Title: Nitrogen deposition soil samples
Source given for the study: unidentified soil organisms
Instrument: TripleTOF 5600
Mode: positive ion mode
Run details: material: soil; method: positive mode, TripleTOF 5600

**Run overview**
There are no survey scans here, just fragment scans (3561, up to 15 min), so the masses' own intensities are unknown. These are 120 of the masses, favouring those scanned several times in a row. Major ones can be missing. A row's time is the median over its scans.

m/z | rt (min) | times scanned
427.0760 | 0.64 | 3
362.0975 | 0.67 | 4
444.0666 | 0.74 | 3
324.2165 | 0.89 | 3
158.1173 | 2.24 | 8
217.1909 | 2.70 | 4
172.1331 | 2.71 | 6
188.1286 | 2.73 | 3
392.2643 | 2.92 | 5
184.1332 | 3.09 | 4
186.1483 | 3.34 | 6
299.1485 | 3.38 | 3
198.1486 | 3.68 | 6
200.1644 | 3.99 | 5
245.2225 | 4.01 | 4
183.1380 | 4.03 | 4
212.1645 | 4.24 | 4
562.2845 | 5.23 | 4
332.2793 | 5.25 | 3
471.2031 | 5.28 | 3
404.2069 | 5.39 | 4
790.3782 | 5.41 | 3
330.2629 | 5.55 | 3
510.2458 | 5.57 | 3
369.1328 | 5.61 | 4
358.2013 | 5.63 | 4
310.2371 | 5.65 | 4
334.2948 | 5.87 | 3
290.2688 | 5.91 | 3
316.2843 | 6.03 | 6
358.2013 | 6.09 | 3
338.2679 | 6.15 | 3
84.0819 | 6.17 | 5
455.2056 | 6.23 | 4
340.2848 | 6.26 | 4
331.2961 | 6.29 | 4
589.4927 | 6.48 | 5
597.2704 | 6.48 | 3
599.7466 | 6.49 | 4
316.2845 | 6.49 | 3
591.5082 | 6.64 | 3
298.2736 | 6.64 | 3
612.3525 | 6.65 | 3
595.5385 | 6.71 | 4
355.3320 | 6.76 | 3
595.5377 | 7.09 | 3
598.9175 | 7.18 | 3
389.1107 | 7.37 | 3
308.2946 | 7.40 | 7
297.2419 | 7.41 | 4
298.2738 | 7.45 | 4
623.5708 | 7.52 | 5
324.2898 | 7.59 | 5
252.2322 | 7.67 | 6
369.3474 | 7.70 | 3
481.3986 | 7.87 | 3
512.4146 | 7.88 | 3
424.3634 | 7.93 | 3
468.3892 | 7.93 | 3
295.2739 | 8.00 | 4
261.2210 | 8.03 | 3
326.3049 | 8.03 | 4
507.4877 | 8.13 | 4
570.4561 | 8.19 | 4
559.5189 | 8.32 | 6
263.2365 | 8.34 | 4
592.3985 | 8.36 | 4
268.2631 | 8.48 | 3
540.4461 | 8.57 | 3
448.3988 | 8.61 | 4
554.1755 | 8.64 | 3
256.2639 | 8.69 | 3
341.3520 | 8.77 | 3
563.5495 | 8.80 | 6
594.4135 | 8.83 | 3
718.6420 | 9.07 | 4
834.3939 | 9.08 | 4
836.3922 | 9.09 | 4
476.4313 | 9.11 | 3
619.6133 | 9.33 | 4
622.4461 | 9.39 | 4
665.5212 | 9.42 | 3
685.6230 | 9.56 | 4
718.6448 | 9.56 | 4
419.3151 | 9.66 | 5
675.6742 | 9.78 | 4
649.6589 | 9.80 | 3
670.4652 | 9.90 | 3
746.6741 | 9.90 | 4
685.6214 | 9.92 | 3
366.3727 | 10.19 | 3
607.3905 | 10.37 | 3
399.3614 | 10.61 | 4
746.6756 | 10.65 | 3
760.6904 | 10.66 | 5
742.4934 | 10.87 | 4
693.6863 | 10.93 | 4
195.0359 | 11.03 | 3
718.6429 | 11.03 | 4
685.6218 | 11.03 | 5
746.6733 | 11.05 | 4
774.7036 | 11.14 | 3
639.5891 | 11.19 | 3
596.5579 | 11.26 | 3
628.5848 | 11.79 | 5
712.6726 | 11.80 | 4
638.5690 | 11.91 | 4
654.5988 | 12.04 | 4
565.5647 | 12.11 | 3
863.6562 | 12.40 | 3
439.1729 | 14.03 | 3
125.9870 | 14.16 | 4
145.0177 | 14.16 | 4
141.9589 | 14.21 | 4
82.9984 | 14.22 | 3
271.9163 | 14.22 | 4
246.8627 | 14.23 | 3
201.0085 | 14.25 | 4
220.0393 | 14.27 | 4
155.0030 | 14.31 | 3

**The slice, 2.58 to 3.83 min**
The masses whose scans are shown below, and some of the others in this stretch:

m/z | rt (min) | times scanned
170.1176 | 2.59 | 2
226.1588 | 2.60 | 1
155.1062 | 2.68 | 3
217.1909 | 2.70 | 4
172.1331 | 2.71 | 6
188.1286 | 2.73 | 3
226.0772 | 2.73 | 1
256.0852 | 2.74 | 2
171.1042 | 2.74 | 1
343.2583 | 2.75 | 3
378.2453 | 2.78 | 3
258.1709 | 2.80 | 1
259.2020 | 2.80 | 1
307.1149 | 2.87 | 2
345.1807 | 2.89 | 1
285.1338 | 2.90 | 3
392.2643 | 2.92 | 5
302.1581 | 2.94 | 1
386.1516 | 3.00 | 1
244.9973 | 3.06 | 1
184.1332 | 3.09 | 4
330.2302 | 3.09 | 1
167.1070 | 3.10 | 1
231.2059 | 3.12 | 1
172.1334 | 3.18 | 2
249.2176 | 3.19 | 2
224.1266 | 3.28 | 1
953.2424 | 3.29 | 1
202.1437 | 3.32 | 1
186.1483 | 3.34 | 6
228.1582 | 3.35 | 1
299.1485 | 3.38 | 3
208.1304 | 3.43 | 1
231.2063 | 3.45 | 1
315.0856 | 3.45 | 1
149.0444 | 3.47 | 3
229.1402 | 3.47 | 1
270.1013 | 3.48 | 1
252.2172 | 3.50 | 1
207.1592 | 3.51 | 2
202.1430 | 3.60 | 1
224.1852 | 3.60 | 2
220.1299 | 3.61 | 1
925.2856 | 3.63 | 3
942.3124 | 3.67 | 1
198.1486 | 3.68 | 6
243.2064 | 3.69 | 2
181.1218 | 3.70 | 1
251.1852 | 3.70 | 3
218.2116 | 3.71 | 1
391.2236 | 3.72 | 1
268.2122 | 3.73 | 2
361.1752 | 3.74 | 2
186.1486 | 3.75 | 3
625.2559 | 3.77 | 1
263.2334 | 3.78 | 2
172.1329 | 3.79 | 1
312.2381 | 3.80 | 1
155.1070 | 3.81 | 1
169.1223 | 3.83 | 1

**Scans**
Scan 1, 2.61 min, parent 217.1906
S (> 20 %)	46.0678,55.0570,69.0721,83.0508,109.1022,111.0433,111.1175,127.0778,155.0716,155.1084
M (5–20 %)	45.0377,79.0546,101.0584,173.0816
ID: By mass alone: 111.1175 C8H15+.

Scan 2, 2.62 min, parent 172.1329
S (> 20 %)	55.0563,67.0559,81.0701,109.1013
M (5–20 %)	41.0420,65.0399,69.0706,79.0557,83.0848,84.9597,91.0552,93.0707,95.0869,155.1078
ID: Composition C9H18NO2+; not identified further.
Assigned peaks:
  65.0399 C5H5+
  67.0559 C5H7+ loss of C4H11NO2
  69.0706 C5H9+ loss of C4H9NO2
  79.0557 C6H7+
  81.0701 C6H9+ loss of C3H9NO2
  83.0848 C6H11+ loss of C3H7NO2
  91.0552 C7H7+
  93.0707 C7H9+
  95.0869 C7H11+ loss of C2H7NO2
  109.1013 C8H13+ loss of CH5NO2
  155.1078 C9H15O2+ loss of NH3

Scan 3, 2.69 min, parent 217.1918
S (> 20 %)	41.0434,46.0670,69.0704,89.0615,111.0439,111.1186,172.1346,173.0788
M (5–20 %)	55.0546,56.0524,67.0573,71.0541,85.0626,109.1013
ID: Precursor loses C2H7N to 172.1346. By mass alone: 69.0704 C5H9+, 55.0546 C4H7+.

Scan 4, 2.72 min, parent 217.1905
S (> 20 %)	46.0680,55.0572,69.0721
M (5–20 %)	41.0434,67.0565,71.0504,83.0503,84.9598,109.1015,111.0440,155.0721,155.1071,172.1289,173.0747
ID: No annotation.

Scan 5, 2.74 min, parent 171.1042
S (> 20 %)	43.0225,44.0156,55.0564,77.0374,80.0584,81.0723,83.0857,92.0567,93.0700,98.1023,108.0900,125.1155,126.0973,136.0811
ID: Unassigned.

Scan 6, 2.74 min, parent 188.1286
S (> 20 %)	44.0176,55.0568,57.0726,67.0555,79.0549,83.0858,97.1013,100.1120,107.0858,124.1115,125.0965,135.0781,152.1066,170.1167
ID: C9H18NO3+; most likely C9H17NO3 as [M+H]+. No structure assigned.
Candidates for C9H17NO3 [M+H]+, with the chance of each:
  9-amino-9-oxononanoic acid, NC(=O)CCCCCCCC(=O)O 44%
  not listed 56%
Assigned peaks:
  67.0555 C5H7+ loss of C4H11NO3
  79.0549 C6H7+
  83.0858 C6H11+ loss of C3H7NO3
  97.1013 C7H13+ loss of C2H5NO3
  100.1120 C6H14N+ loss of C3H4O3
  107.0858 C8H11+
  124.1115 C8H14N+ loss of CH2O2 + H2O
  125.0965 C8H13O+ loss of CH5NO2
  152.1066 C9H14NO+ loss of 2 H2O
  170.1167 C9H16NO2+ loss of H2O

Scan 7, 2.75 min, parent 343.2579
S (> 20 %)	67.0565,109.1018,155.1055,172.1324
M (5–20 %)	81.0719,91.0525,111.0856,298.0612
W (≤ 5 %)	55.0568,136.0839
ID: Ion formula probably C18H35N2O4+.
Assigned peaks:
  91.0525 C7H7+
  109.1018 C8H13+
  155.1055 C9H15O2+ loss of C9H20N2O2
  172.1324 C9H18NO2+ loss of C9H17NO2

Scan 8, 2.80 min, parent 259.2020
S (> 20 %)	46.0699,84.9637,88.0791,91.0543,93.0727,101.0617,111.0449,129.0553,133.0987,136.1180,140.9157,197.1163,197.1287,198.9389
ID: Unassigned.

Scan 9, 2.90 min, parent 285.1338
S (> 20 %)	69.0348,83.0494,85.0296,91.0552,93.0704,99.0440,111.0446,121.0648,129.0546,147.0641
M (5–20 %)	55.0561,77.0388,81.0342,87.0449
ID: C14H21O6+; most likely C14H20O6 as [M+H]+. No structure assigned.
Candidates for C14H20O6 [M+H]+, with the chance of each:
  Cc1ccc(C2OCC(O)C(C(O)C(O)CO)O2)cc1 11%
  Cc1ccc(C2OC(CO)C(O)C(C(O)CO)O2)cc1 9%
  OCC(O)C1OCc2ccccc2COC1C(O)CO 6%
  not listed 74%
Assigned peaks:
  69.0348 C4H5O+
  77.0388 C6H5+
  81.0342 C5H5O+
  83.0494 C5H7O+
  85.0296 C4H5O2+
  87.0449 C4H7O2+ loss of C10H14O4
  91.0552 C7H7+ loss of C7H14O6
  93.0704 C7H9+ loss of C7H12O6
  99.0440 C5H7O2+ loss of C9H14O4
  111.0446 C6H7O2+ loss of C8H14O4
  121.0648 C8H9O+ loss of C6H12O5
  129.0546 C6H9O3+ loss of C8H12O3
  147.0641 C6H11O4+ loss of C8H10O2

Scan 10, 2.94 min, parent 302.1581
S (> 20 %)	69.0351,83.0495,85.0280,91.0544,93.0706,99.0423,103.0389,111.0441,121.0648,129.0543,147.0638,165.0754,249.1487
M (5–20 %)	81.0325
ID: Comes out with scan 9, and together they fit one molecule, C14H20O6, as [M+H]+ there and [M+NH4]+ here. The ion is then C14H24NO6+.
Candidates for C14H20O6 [M+NH4]+, with the chance of each:
  Cc1ccc(C2OC(CO)C(O)C(C(O)CO)O2)cc1 17%
  Cc1ccc(C2OCC(O)C(C(O)C(O)CO)O2)cc1 12%
  not listed 71%
Assigned peaks:
  69.0351 C4H5O+
  81.0325 C5H5O+
  83.0495 C5H7O+
  85.0280 C4H5O2+
  91.0544 C7H7+
  93.0706 C7H9+
  99.0423 C5H7O2+
  103.0389 C4H7O3+ loss of C10H17NO3
  111.0441 C6H7O2+ loss of C8H17NO4
  121.0648 C8H9O+ loss of C6H15NO5
  129.0543 C6H9O3+ loss of C8H15NO3
  147.0638 C6H11O4+ loss of C8H13NO2
  165.0754 C6H13O5+ loss of C8H11NO

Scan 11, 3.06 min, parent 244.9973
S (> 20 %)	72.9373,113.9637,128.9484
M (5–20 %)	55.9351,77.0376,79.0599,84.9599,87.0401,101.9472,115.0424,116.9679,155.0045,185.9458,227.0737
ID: Likely metal adduct ion.

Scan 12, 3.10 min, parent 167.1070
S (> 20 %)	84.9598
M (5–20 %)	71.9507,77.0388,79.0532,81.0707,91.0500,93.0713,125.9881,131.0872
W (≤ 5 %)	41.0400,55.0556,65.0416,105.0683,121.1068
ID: Ion formula probably C10H15O2+. This ion alone may not settle the call. Some main peaks are unassigned, so the spectrum may be mixed.

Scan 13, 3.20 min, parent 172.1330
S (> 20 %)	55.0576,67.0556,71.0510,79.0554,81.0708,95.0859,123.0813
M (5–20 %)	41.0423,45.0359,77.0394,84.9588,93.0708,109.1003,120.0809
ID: Composition C9H18NO2+; not identified further.
Assigned peaks:
  67.0556 C5H7+ loss of C4H11NO2
  77.0394 C6H5+
  79.0554 C6H7+
  81.0708 C6H9+ loss of C3H9NO2
  93.0708 C7H9+
  95.0859 C7H11+ loss of C2H7NO2
  109.1003 C8H13+ loss of CH5NO2
  120.0809 C8H10N+
  123.0813 C8H11O+

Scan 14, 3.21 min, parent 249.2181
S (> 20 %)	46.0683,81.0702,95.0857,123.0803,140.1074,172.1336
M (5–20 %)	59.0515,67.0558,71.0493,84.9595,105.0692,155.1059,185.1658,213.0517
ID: Unknown.

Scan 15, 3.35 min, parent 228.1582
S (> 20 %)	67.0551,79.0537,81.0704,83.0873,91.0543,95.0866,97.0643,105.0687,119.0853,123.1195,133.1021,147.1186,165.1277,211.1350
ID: Composition C12H22NO3+; not identified further.
Assigned peaks:
  67.0551 C5H7+ loss of C7H15NO3
  79.0537 C6H7+ loss of C6H15NO3
  81.0704 C6H9+ loss of C6H13NO3
  91.0543 C7H7+
  95.0866 C7H11+ loss of C5H11NO3
  97.0643 C6H9O+ loss of C6H13NO2
  105.0687 C8H9+
  119.0853 C9H11+
  133.1021 C10H13+
  165.1277 C11H17O+ loss of CH5NO2
  211.1350 C12H19O3+ loss of NH3

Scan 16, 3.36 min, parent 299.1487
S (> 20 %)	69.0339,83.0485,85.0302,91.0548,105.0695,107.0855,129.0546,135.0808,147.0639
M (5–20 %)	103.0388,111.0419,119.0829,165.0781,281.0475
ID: C15H23O6+; most likely C15H22O6 as [M+H]+. No structure assigned.
Candidates for C15H22O6 [M+H]+, with the chance of each:
  Cc1ccc(C2OC(CO)C(O)C(C(O)CO)O2)cc1C 11%
  not listed 89%
Assigned peaks:
  69.0339 C4H5O+
  83.0485 C5H7O+
  91.0548 C7H7+
  103.0388 C4H7O3+ loss of C11H16O3
  105.0695 C8H9+ loss of C7H14O6
  107.0855 C8H11+ loss of C7H12O6
  129.0546 C6H9O3+ loss of C9H14O3
  135.0808 C9H11O+ loss of C6H12O5
  147.0639 C6H11O4+ loss of C9H12O2

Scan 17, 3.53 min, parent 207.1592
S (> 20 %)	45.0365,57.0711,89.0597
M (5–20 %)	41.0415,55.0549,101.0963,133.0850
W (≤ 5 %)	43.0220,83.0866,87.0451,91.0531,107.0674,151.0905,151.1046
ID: [M+H]+, C10H22O4, C(CC)COCCOCCOCCO, Triethylene glycol monobutyl ether [level 2].
Assigned peaks:
  55.0549 C4H7+
  57.0711 C4H9+ (piece *CCCC)
  89.0597 C4H9O2+ (piece *CCOCCO)
  101.0963 C6H13O+ (piece *CCOCCCC)
  133.0850 C6H13O3+ (piece *CCOCCOCCO)

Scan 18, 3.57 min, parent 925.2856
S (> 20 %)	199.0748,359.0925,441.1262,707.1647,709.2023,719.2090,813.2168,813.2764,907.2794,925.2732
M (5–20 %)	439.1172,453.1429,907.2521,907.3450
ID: C56H45O13+; most likely C56H44O13 as [M+H]+. No structure assigned.
Candidates for C56H44O13 [M+H]+, with the chance of each:
  Kobophenol A, Oc1ccc(C2Oc3cc(O)cc(C4c5c(cc(O)cc5C5C(c6ccc(O)cc6)OC(c6ccc(O)cc6)C5c5cc(O)cc(O)c5)OC4c4ccc(O)cc4)c3C2c2cc(O)cc(O)c2)cc1 49%
  Oc1ccc(C2Oc3cc(O)cc(C4C(c5ccc(O)cc5)OC(c5ccc(O)cc5)C4c4cc(O)cc5c4C(c4cc(O)cc(O)c4)C(c4ccc(O)cc4)O5)c3C2c2cc(O)cc(O)c2)cc1 6%
  not listed 45%
Assigned peaks:
  199.0748 C13H11O2+
  359.0925 C22H15O5+
  439.1172 C27H19O6+
  453.1429 C21H25O11+
  707.1647 C46H27O8+
  709.2023 C43H33O10+
  813.2168 C53H33O9+
  907.2794 C56H43O12+ loss of H2O

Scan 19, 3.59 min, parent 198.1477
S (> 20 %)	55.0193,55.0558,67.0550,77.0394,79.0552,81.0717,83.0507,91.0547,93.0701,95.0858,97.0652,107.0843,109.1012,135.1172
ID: Composition C11H20NO2+; not identified further.
Assigned peaks:
  55.0193 C3H3O+ loss of C8H17NO
  55.0558 C4H7+ loss of C7H13NO2
  67.0550 C5H7+ loss of C6H13NO2
  77.0394 C6H5+
  79.0552 C6H7+ loss of C5H13NO2
  83.0507 C5H7O+ loss of C6H13NO
  91.0547 C7H7+
  93.0701 C7H9+ loss of C4H11NO2
  95.0858 C7H11+ loss of C4H9NO2
  97.0652 C6H9O+ loss of C5H11NO
  107.0843 C8H11+ loss of C3H9NO2
  109.1012 C8H13+ loss of C3H7NO2
  135.1172 C10H15+ loss of CH5NO2

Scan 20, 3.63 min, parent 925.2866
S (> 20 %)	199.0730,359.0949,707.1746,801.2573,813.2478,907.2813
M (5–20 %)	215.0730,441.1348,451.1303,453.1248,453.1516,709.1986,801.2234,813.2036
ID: Ion formula probably C56H45O13+.
Candidates for C56H44O13 [M+H]+, with the chance of each:
  Kobophenol A, Oc1ccc(C2Oc3cc(O)cc(C4c5c(cc(O)cc5C5C(c6ccc(O)cc6)OC(c6ccc(O)cc6)C5c5cc(O)cc(O)c5)OC4c4ccc(O)cc4)c3C2c2cc(O)cc(O)c2)cc1 35%
  Oc1ccc(C2Oc3cc(O)cc(C4C(c5ccc(O)cc5)OC(c5ccc(O)cc5)C4c4cc(O)cc5c4C(c4cc(O)cc(O)c4)C(c4ccc(O)cc4)O5)c3C2c2cc(O)cc(O)c2)cc1 4%
  Nepalensinol E, Oc1ccc(C2Oc3cc(O)c(C4c5cc(C6C(c7ccc(O)cc7)OC(c7ccc(O)cc7)C6c6cc(O)cc(O)c6)c(O)cc5OC4c4ccc(O)cc4)cc3C2c2cc(O)cc(O)c2)cc1 3%
  not listed 58%
Assigned peaks:
  451.1303 C32H19O3+
  709.1986 C39H33O13+
  907.2813 C56H43O12+ loss of H2O

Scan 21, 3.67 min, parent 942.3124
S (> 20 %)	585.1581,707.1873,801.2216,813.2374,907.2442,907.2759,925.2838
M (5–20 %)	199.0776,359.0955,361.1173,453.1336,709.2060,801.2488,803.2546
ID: Comes out with scan 18, and together they fit one molecule, C56H44O13, as [M+H]+ there and [M+NH4]+ here. That would make the ion C56H48NO13+.
Assigned peaks:
  359.0955 C15H19O10+
  453.1336 C28H21O6+
  707.1873 C43H31O10+
  709.2060 C43H33O10+
  803.2546 C49H39O11+ loss of C7H9NO2
  813.2374 C50H37O11+ loss of C6H11NO2
  907.2759 C56H43O12+ loss of H2O + NH3
  925.2838 C56H45O13+ loss of NH3

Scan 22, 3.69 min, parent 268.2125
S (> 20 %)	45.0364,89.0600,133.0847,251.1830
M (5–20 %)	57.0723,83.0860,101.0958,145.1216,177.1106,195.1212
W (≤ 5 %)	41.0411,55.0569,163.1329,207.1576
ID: Likely Tetraethyleneglycol monobutyl ether, CCCCOCCOCCOCCOCCO (C12H26O5, [M+NH4]+).
Candidates for C12H26O5 [M+NH4]+, with the chance of each:
  Tetraethyleneglycol monobutyl ether, CCCCOCCOCCOCCOCCO 89%
  not listed 11%
Assigned peaks:
  83.0860 C6H11+
  89.0600 C4H9O2+ (piece *CCOCCO)
  101.0958 C6H13O+ (piece *CCOCCCC)
  133.0847 C6H13O3+ (piece *CCOCCOCCO)
  145.1216 C8H17O2+ (piece *CCOCCOCCCC)
  195.1212 C8H19O5+ (piece *OCCOCCOCCOCCO)
  251.1830 C12H27O5+ loss of NH3

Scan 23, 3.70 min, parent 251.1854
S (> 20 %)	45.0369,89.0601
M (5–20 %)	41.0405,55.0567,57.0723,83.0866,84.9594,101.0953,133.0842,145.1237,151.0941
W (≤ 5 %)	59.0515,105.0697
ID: Elutes with scan 22, and the two masses fit one molecule, C12H26O5, as [M+NH4]+ there and [M+H]+ here. [M+H]+ of C12H26O5; a weak lead is Tetraethyleneglycol monobutyl ether, CCCCOCCOCCOCCOCCO or something close to it.
Candidates for C12H26O5 [M+H]+, with the chance of each:
  Tetraethyleneglycol monobutyl ether, CCCCOCCOCCOCCOCCO 36%
  not listed 64%
Assigned peaks:
  83.0866 C6H11+
  89.0601 C4H9O2+ loss of C8H18O3
  101.0953 C6H13O+ loss of C6H14O4
  133.0842 C6H13O3+ loss of C6H14O2
  145.1237 C8H17O2+ loss of C4H10O3

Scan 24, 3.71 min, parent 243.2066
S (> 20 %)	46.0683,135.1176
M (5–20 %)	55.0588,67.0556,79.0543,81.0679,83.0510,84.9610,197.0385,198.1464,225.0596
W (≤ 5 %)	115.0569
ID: By mass alone: 135.1176 C10H15+, 67.0556 C5H7+.

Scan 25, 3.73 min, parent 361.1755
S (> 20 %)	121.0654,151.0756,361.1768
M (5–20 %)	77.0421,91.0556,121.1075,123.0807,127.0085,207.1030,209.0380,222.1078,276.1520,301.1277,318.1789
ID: Ion formula probably C19H25N2O5+. A better scan would help confirm this.
Assigned peaks:
  91.0556 C7H7+
  121.0654 C8H9O+
  123.0807 C8H11O+
  151.0756 C9H11O2+
  207.1030 C12H15O3+ loss of C7H10N2O2
  361.1768 C19H25N2O5+ (precursor)

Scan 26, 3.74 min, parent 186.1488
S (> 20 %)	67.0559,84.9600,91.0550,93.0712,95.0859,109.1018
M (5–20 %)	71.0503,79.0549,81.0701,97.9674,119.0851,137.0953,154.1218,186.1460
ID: C10H20NO2+; most likely C10H19NO2 as [M+H]+. No structure assigned.
Assigned peaks:
  67.0559 C5H7+ loss of C5H13NO2
  71.0503 C4H7O+ loss of C6H13NO
  79.0549 C6H7+
  81.0701 C6H9+ loss of C4H11NO2
  91.0550 C7H7+
  93.0712 C7H9+
  95.0859 C7H11+ loss of C3H9NO2
  109.1018 C8H13+ loss of C2H7NO2
  119.0851 C9H11+
  137.0953 C9H13O+
  154.1218 C9H16NO+ loss of CH4O

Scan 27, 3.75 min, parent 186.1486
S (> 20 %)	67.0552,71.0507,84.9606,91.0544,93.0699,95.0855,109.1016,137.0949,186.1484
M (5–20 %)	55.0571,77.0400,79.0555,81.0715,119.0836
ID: Composition C10H20NO2+; not identified further.
Assigned peaks:
  67.0552 C5H7+ loss of C5H13NO2
  71.0507 C4H7O+ loss of C6H13NO
  77.0400 C6H5+
  79.0555 C6H7+
  81.0715 C6H9+ loss of C4H11NO2
  91.0544 C7H7+
  93.0699 C7H9+
  95.0855 C7H11+ loss of C3H9NO2
  109.1016 C8H13+ loss of C2H7NO2
  137.0949 C9H13O+
  186.1484 C10H20NO2+ (precursor)

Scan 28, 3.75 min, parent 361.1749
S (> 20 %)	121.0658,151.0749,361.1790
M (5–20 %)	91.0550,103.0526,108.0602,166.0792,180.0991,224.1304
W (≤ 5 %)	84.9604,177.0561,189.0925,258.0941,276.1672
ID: Ion formula probably C19H25N2O5+. A better scan would help confirm this.
Assigned peaks:
  91.0550 C7H7+
  103.0526 C8H7+
  121.0658 C8H9O+
  151.0749 C9H11O2+
  177.0561 C10H9O3+ loss of C9H16N2O2
  189.0925 C12H13O2+ loss of C7H12N2O3
  258.0941 C18H12NO+
  361.1790 C19H25N2O5+ (precursor)

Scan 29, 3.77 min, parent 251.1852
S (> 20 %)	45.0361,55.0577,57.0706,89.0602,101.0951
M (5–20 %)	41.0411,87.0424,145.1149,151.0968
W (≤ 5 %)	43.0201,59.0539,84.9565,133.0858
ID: Elutes with scan 22, and together they fit one molecule, C12H26O5, as [M+NH4]+ there and [M+H]+ here. [M+H]+ of C12H26O5; a weak lead is Tetraethyleneglycol monobutyl ether, CCCCOCCOCCOCCOCCO or something close to it.
Candidates for C12H26O5 [M+H]+, with the chance of each:
  Tetraethyleneglycol monobutyl ether, CCCCOCCOCCOCCOCCO 36%
  not listed 64%
Assigned peaks:
  57.0706 C4H9+ loss of C8H18O5
  87.0424 C4H7O2+
  89.0602 C4H9O2+ loss of C8H18O3
  101.0951 C6H13O+ loss of C6H14O4
  133.0858 C6H13O3+ loss of C6H14O2
  151.0968 C6H15O4+ loss of C6H12O

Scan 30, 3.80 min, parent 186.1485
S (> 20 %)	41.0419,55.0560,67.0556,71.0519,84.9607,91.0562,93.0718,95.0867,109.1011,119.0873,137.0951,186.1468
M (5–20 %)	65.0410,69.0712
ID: C10H20NO2+; most likely C10H19NO2 as [M+H]+. No structure assigned.
Assigned peaks:
  67.0556 C5H7+ loss of C5H13NO2
  69.0712 C5H9+ loss of C5H11NO2
  95.0867 C7H11+ loss of C3H9NO2
  109.1011 C8H13+ loss of C2H7NO2
  137.0951 C9H13O+
  186.1468 C10H20NO2+ (precursor)

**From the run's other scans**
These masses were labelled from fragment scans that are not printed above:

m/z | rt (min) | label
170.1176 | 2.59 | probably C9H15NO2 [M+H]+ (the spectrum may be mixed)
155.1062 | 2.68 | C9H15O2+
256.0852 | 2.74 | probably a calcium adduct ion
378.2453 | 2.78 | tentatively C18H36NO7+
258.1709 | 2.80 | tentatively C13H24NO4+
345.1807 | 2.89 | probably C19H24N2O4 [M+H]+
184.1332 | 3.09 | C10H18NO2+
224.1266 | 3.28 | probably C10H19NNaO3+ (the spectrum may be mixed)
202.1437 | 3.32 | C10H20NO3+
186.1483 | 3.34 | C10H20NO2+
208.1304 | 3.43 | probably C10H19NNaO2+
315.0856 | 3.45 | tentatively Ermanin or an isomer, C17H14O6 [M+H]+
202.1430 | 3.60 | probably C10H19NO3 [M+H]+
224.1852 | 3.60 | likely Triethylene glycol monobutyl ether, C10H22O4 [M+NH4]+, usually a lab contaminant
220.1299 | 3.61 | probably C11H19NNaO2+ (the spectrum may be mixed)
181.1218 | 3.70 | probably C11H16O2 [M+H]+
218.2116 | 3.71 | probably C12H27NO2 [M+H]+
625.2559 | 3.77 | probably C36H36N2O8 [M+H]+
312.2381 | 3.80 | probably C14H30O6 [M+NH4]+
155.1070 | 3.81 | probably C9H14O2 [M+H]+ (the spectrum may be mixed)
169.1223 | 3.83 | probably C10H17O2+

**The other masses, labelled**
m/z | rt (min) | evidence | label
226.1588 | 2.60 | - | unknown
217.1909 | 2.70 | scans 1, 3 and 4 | unknown
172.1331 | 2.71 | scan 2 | C9H18NO2+
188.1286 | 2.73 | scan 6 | probably C9H17NO3 [M+H]+
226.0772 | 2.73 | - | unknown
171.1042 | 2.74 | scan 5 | unknown
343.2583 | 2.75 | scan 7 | tentatively C18H35N2O4+
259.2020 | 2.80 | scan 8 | unknown
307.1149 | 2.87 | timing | probably [M+Na]+ of the molecule that gives 285.1338 (C14H20O6)
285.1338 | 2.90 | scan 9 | probably C14H20O6 [M+H]+
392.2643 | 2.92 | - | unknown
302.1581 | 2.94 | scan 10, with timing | probably [M+NH4]+ of the molecule that gives 285.1338 (C14H20O6)
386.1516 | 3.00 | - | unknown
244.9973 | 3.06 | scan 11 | probably a metal adduct ion
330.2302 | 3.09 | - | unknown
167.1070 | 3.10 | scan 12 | tentatively C10H15O2+ (the spectrum may be mixed)
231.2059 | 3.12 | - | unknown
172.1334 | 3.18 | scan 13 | C9H18NO2+
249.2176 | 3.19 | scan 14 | unknown
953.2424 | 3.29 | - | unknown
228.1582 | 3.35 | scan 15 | C12H22NO3+
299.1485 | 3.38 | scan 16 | probably C15H22O6 [M+H]+
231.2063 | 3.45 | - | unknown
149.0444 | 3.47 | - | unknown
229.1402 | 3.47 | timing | probably [M+Na]+ of the molecule that gives 207.1592 (putatively Triethylene glycol monobutyl ether), usually a lab contaminant
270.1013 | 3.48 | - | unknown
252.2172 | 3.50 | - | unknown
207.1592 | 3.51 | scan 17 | putatively Triethylene glycol monobutyl ether, C10H22O4 [M+H]+, usually a lab contaminant
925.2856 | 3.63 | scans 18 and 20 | probably C56H44O13 [M+H]+
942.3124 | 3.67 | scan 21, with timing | probably [M+NH4]+ of the molecule that gives 925.2856 (C56H44O13)
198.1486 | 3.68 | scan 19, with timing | probably [M+NH4]+ of the molecule that gives 181.1218 (C11H16O2)
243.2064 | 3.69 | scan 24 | unknown
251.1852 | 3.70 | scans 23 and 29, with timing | probably [M+H]+ of the molecule that gives 268.2122 (likely Tetraethyleneglycol monobutyl ether), usually a lab contaminant
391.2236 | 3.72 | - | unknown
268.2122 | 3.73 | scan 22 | likely Tetraethyleneglycol monobutyl ether, C12H26O5 [M+NH4]+, usually a lab contaminant
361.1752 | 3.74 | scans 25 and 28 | tentatively C19H25N2O5+
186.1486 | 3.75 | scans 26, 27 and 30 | probably C10H19NO2 [M+H]+
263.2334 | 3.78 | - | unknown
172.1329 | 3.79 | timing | probably [M+NH4]+ of the molecule that gives 155.1070 (C9H14O2)

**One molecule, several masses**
- At 2.90 min, 3 masses probably come from one molecule, C14H20O6: 285.1338 [M+H]+, 307.1149 [M+Na]+ and 302.1581 [M+NH4]+.
- At 3.51 min, 2 masses probably come from one molecule, putatively Triethylene glycol monobutyl ether (C10H22O4), usually a lab contaminant: 207.1592 [M+H]+ and 229.1402 [M+Na]+.
- At 3.63 min, 2 masses probably come from one molecule, C56H44O13: 925.2856 [M+H]+ and 942.3124 [M+NH4]+.
- At 3.70 min, 2 masses probably come from one molecule, C11H16O2: 181.1218 [M+H]+ and 198.1486 [M+NH4]+.
- At 3.73 min, 2 masses probably come from one molecule, likely Tetraethyleneglycol monobutyl ether (C12H26O5), usually a lab contaminant: 268.2122 [M+NH4]+ and 251.1852 [M+H]+.
- At 3.81 min, 2 masses probably come from one molecule, C9H14O2: 155.1070 [M+H]+ and 172.1329 [M+NH4]+.